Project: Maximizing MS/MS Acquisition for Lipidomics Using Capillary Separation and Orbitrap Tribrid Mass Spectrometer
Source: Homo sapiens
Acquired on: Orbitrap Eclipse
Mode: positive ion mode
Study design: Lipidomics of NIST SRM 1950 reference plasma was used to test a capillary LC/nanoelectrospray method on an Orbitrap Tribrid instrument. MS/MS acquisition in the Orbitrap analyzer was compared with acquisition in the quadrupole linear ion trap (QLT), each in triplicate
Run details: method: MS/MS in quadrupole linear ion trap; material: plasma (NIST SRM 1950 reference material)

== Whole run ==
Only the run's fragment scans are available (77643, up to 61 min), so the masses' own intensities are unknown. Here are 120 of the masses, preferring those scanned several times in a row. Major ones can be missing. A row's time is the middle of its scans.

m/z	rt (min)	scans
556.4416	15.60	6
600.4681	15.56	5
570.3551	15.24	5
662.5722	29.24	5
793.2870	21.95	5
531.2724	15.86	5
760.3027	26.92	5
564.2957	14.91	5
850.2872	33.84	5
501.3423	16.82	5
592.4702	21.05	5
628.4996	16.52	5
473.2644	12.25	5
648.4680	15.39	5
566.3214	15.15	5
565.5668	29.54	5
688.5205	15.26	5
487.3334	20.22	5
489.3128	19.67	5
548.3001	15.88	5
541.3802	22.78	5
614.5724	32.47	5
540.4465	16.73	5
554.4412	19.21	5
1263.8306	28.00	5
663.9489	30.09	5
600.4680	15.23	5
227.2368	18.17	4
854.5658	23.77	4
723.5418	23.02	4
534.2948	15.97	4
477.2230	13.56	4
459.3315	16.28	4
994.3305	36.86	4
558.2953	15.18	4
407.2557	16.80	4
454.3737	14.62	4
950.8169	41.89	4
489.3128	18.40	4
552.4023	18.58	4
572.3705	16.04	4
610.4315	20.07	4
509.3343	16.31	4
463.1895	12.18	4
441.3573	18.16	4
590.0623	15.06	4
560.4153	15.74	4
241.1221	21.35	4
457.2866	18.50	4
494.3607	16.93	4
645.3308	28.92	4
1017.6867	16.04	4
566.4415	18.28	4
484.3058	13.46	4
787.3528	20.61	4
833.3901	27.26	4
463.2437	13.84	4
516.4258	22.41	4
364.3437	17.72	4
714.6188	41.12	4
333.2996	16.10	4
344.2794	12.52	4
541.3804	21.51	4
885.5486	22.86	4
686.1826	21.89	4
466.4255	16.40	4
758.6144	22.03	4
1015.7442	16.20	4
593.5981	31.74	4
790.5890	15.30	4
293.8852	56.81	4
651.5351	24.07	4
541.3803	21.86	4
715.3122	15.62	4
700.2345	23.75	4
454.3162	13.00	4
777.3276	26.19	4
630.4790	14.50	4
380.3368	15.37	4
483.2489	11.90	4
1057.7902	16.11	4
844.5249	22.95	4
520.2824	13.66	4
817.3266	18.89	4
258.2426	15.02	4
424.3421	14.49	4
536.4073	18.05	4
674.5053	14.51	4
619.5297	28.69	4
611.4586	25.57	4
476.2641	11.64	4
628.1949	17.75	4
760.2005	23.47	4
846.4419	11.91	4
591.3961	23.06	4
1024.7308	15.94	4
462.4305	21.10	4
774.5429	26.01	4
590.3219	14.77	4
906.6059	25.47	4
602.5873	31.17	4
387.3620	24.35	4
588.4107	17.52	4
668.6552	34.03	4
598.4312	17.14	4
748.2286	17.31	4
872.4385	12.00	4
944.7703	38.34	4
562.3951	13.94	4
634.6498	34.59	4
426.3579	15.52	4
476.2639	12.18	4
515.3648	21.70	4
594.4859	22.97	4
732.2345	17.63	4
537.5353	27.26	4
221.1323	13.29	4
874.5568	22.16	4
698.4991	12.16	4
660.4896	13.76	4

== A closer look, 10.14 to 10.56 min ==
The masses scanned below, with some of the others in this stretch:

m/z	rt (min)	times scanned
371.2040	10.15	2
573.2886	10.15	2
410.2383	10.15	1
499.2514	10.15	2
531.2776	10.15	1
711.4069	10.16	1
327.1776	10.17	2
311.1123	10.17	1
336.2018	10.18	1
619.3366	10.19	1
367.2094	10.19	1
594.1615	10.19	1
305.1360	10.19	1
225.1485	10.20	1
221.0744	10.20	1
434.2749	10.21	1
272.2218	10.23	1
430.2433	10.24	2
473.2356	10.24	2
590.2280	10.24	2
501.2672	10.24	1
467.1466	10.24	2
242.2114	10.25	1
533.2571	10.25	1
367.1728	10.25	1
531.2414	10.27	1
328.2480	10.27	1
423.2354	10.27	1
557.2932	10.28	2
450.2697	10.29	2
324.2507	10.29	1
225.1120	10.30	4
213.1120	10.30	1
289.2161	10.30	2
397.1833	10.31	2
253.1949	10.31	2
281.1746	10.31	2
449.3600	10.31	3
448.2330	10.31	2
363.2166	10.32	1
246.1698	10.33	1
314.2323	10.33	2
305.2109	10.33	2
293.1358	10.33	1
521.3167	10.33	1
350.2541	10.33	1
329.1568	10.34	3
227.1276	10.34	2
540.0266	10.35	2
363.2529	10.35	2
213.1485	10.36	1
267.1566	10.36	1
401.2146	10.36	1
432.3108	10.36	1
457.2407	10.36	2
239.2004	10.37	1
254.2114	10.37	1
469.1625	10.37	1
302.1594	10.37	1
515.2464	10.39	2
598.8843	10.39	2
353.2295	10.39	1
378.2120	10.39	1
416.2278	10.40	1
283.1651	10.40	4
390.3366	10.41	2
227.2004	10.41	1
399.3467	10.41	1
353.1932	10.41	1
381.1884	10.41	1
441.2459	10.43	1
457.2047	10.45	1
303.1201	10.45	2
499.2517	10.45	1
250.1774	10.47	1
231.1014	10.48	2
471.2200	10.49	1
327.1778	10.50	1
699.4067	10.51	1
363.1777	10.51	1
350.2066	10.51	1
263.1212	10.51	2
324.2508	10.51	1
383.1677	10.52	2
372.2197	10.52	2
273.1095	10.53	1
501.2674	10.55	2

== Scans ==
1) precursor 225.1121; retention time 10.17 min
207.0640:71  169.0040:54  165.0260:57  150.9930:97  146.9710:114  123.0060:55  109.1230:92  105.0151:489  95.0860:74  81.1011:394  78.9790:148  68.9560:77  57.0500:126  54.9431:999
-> Ion formula C12H17O4+; adduct and structure open. This scan alone may not settle the call.

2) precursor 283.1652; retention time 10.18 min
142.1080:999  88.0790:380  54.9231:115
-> Best ion formula, uncertain: C14H23N2O4+. This scan alone may not settle the call. Much of the strong signal is not assigned to this ion.

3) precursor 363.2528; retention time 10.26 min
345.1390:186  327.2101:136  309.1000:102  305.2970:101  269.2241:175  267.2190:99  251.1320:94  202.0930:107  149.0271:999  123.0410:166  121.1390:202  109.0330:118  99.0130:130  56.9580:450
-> Best ion formula, uncertain: C22H35O4+.

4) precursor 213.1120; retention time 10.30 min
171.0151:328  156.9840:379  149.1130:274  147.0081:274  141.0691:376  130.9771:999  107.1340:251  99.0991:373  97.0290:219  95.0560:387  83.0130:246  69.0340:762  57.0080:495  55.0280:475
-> Best ion formula, uncertain: C11H17O4+.

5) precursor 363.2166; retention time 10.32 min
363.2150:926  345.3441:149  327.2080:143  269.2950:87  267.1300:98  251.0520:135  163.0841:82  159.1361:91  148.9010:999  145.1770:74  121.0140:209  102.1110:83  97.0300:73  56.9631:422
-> Ion formula C21H31O5+; adduct and structure open. This scan alone may not settle the call. Much of the strong signal is not assigned to this ion.

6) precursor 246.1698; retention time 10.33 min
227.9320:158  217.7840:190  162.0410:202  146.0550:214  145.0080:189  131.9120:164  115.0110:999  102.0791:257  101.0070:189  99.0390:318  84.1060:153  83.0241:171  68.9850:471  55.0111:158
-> Best ion formula, uncertain: C12H24NO4+. Much of the strong signal is not assigned to this ion.

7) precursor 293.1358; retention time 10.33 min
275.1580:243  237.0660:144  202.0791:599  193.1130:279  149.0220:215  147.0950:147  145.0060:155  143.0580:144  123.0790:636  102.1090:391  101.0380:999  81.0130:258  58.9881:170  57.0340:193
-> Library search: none. No formula scored well.

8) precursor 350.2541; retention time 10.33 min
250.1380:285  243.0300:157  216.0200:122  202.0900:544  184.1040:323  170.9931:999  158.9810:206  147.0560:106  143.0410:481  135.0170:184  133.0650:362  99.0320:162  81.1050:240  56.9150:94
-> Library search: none. No formula scored well.

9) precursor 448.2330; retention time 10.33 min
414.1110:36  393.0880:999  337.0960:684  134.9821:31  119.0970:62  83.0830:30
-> Best ion formula, uncertain: C24H34NO7+. This ion alone may not settle the call. Much of the strong signal is not assigned to this ion.

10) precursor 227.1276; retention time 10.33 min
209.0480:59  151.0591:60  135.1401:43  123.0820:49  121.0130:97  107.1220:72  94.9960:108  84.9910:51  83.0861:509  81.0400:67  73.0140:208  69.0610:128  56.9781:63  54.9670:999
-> Ion formula C12H19O4+; adduct and structure open. This scan alone may not settle the call. Much of the strong signal is not assigned to this ion.

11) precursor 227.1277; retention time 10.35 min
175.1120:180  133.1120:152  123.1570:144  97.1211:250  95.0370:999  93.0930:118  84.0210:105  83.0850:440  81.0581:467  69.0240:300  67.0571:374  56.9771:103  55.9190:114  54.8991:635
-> Best ion formula, uncertain: C12H19O4+. Much of the strong signal is not assigned to this ion.

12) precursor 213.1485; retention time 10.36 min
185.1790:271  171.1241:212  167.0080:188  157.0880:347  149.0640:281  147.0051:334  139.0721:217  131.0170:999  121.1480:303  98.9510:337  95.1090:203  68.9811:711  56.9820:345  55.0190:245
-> Best ion formula, uncertain: C12H21O3+. Much of the strong signal is not assigned to this ion.

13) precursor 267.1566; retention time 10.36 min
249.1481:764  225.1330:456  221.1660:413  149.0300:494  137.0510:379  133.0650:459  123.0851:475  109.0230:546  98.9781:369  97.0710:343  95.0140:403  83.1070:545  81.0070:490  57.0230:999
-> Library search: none. No formula scored well.

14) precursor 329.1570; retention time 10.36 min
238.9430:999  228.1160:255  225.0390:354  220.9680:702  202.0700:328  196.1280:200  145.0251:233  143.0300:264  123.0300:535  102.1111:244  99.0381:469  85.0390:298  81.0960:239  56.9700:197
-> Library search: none. No formula scored well.

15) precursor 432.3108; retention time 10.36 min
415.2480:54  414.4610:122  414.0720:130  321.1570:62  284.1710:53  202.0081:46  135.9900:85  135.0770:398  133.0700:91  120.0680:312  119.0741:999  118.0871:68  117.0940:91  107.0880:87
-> Best ion formula, uncertain: C26H42NO4+.

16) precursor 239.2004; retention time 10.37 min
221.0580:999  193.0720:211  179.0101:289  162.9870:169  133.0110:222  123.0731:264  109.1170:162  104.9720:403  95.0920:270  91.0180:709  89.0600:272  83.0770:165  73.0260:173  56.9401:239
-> Best ion formula, uncertain: C15H27O2+.

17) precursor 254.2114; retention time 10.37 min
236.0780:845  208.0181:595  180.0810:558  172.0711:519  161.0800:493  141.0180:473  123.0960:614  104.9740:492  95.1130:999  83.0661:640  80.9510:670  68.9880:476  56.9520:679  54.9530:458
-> Best ion formula, uncertain: C15H28NO2+.

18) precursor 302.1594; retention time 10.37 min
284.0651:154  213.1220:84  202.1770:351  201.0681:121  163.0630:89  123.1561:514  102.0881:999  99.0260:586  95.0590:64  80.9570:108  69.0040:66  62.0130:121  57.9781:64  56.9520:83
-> Ion formula C14H24NO6+; adduct and structure open. This scan alone may not settle the call.

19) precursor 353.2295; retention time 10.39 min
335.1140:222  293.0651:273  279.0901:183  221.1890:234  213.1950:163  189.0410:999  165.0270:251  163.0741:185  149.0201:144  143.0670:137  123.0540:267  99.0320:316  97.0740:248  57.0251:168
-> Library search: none. No formula scored well.

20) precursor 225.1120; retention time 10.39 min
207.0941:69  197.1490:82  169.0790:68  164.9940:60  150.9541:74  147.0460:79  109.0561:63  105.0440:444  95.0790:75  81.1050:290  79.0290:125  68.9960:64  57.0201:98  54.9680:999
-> Ion formula C12H17O4+; adduct and structure open. This scan alone may not settle the call.

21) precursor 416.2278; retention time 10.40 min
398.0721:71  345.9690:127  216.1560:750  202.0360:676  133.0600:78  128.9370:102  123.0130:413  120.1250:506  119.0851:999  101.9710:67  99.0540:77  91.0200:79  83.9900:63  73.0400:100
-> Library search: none. No formula scored well.

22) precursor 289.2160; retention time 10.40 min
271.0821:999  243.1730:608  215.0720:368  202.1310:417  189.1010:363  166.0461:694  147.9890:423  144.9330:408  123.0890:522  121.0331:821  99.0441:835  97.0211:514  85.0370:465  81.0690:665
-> Best ion formula, uncertain: C19H29O2+.

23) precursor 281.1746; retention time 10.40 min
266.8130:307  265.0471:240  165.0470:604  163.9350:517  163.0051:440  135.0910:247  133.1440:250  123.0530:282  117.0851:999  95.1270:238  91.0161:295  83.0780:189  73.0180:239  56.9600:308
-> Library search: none. No formula scored well.

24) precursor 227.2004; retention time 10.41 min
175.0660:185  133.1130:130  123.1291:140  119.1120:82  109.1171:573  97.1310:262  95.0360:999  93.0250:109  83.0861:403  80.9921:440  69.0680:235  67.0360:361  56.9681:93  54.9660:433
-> Best ion formula, uncertain: C14H27O2+. Much of the strong signal is not assigned to this ion.

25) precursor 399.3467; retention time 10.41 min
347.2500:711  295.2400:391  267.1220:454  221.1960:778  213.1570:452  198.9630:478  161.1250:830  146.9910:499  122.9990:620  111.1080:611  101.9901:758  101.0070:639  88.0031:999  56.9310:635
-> Best ion formula, uncertain: C24H47O4+. Much of the strong signal is not assigned to this ion.

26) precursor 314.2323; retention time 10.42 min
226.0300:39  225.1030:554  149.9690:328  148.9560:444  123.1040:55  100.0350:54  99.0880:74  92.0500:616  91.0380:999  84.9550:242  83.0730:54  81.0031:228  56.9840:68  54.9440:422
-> Best ion formula, uncertain: C17H32NO4+. Much of the strong signal is not assigned to this ion.

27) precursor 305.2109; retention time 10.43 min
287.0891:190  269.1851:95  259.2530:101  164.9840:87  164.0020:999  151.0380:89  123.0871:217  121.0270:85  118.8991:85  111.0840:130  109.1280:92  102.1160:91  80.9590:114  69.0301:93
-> Best ion formula, uncertain: C19H29O3+. This scan alone may not settle the call. Much of the strong signal is not assigned to this ion.

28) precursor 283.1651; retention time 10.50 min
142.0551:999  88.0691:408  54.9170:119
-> Best ion formula, uncertain: C14H23N2O4+. This scan alone may not settle the call. Much of the strong signal is not assigned to this ion.

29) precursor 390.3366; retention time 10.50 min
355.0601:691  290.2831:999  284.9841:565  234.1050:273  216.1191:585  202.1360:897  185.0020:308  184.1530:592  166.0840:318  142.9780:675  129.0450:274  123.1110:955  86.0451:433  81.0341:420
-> Best ion formula, uncertain: C25H44NO2+.

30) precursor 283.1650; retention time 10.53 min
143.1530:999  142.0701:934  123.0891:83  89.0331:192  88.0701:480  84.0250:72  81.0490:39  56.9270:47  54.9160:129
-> Best ion formula, uncertain: C14H23N2O4+. This scan alone may not settle the call. Much of the strong signal is not assigned to this ion.

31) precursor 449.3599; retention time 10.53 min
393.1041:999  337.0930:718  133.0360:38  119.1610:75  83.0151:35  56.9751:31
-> Ion formula C26H50NaO4+; adduct and structure open. This ion alone may not settle the call.

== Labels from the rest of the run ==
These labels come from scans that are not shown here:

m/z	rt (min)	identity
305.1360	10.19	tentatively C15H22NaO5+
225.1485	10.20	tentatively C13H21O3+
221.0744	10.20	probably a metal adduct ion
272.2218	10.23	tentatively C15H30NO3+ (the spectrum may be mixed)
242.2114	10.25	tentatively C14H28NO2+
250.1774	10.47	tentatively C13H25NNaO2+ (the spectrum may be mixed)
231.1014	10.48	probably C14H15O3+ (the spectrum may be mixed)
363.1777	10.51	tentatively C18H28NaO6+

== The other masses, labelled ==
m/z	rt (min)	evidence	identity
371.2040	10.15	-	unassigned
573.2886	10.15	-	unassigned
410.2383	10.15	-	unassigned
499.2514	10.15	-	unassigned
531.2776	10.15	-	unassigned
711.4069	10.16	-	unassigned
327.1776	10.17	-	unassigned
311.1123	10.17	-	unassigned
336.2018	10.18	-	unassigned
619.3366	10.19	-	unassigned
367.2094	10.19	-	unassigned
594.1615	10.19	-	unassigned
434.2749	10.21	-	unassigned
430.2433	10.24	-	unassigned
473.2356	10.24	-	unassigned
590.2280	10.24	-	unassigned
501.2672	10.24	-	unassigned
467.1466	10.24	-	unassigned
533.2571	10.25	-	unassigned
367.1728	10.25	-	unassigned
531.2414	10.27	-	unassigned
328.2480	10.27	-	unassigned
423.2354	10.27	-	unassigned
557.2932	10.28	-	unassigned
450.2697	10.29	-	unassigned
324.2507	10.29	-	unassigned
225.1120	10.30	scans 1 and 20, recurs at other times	probably C12H17O4+ (perhaps background, or a peak's tail)
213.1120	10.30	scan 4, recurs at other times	tentatively C11H17O4+ (perhaps background, or a peak's tail)
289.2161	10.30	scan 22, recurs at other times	tentatively C19H29O2+ (perhaps background, or a peak's tail)
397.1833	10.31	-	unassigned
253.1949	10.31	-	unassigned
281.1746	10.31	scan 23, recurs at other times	unassigned (perhaps background, or a peak's tail)
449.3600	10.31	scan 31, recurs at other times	probably C26H50NaO4+ (perhaps background, or a peak's tail)
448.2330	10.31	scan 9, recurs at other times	tentatively C24H34NO7+ (the spectrum may be mixed) (perhaps background, or a peak's tail)
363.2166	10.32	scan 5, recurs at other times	probably C21H31O5+ (the spectrum may be mixed) (perhaps background, or a peak's tail)
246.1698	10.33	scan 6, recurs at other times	tentatively C12H24NO4+ (the spectrum may be mixed) (perhaps background, or a peak's tail)
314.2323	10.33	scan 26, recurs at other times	tentatively C17H32NO4+ (the spectrum may be mixed) (perhaps background, or a peak's tail)
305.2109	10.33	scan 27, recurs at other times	tentatively C19H29O3+ (the spectrum may be mixed) (perhaps background, or a peak's tail)
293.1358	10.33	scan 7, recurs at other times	unassigned (perhaps background, or a peak's tail)
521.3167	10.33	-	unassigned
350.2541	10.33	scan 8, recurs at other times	unassigned (perhaps background, or a peak's tail)
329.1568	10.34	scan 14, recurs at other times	unassigned (perhaps background, or a peak's tail)
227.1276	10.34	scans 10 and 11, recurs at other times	probably C12H19O4+ (the spectrum may be mixed) (perhaps background, or a peak's tail)
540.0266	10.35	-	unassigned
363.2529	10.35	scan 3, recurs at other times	tentatively C22H35O4+ (perhaps background, or a peak's tail)
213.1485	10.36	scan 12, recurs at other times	tentatively C12H21O3+ (the spectrum may be mixed) (perhaps background, or a peak's tail)
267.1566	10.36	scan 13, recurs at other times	unassigned (perhaps background, or a peak's tail)
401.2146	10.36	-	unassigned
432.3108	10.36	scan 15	tentatively C26H42NO4+
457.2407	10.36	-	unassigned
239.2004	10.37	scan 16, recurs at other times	tentatively C15H27O2+ (perhaps background, or a peak's tail)
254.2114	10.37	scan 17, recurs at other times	tentatively C15H28NO2+ (perhaps background, or a peak's tail)
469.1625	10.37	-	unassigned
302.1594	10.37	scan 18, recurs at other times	probably C14H24NO6+ (perhaps background, or a peak's tail)
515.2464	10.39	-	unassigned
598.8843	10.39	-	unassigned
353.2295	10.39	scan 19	unassigned
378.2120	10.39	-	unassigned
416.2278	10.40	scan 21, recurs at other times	unassigned (perhaps background, or a peak's tail)
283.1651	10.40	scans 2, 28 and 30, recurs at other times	tentatively C14H23N2O4+ (the spectrum may be mixed) (perhaps background, or a peak's tail)
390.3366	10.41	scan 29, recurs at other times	tentatively C25H44NO2+ (perhaps background, or a peak's tail)
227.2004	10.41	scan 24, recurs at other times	tentatively C14H27O2+ (the spectrum may be mixed) (perhaps background, or a peak's tail)
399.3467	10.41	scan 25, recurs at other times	tentatively C24H47O4+ (the spectrum may be mixed) (perhaps background, or a peak's tail)
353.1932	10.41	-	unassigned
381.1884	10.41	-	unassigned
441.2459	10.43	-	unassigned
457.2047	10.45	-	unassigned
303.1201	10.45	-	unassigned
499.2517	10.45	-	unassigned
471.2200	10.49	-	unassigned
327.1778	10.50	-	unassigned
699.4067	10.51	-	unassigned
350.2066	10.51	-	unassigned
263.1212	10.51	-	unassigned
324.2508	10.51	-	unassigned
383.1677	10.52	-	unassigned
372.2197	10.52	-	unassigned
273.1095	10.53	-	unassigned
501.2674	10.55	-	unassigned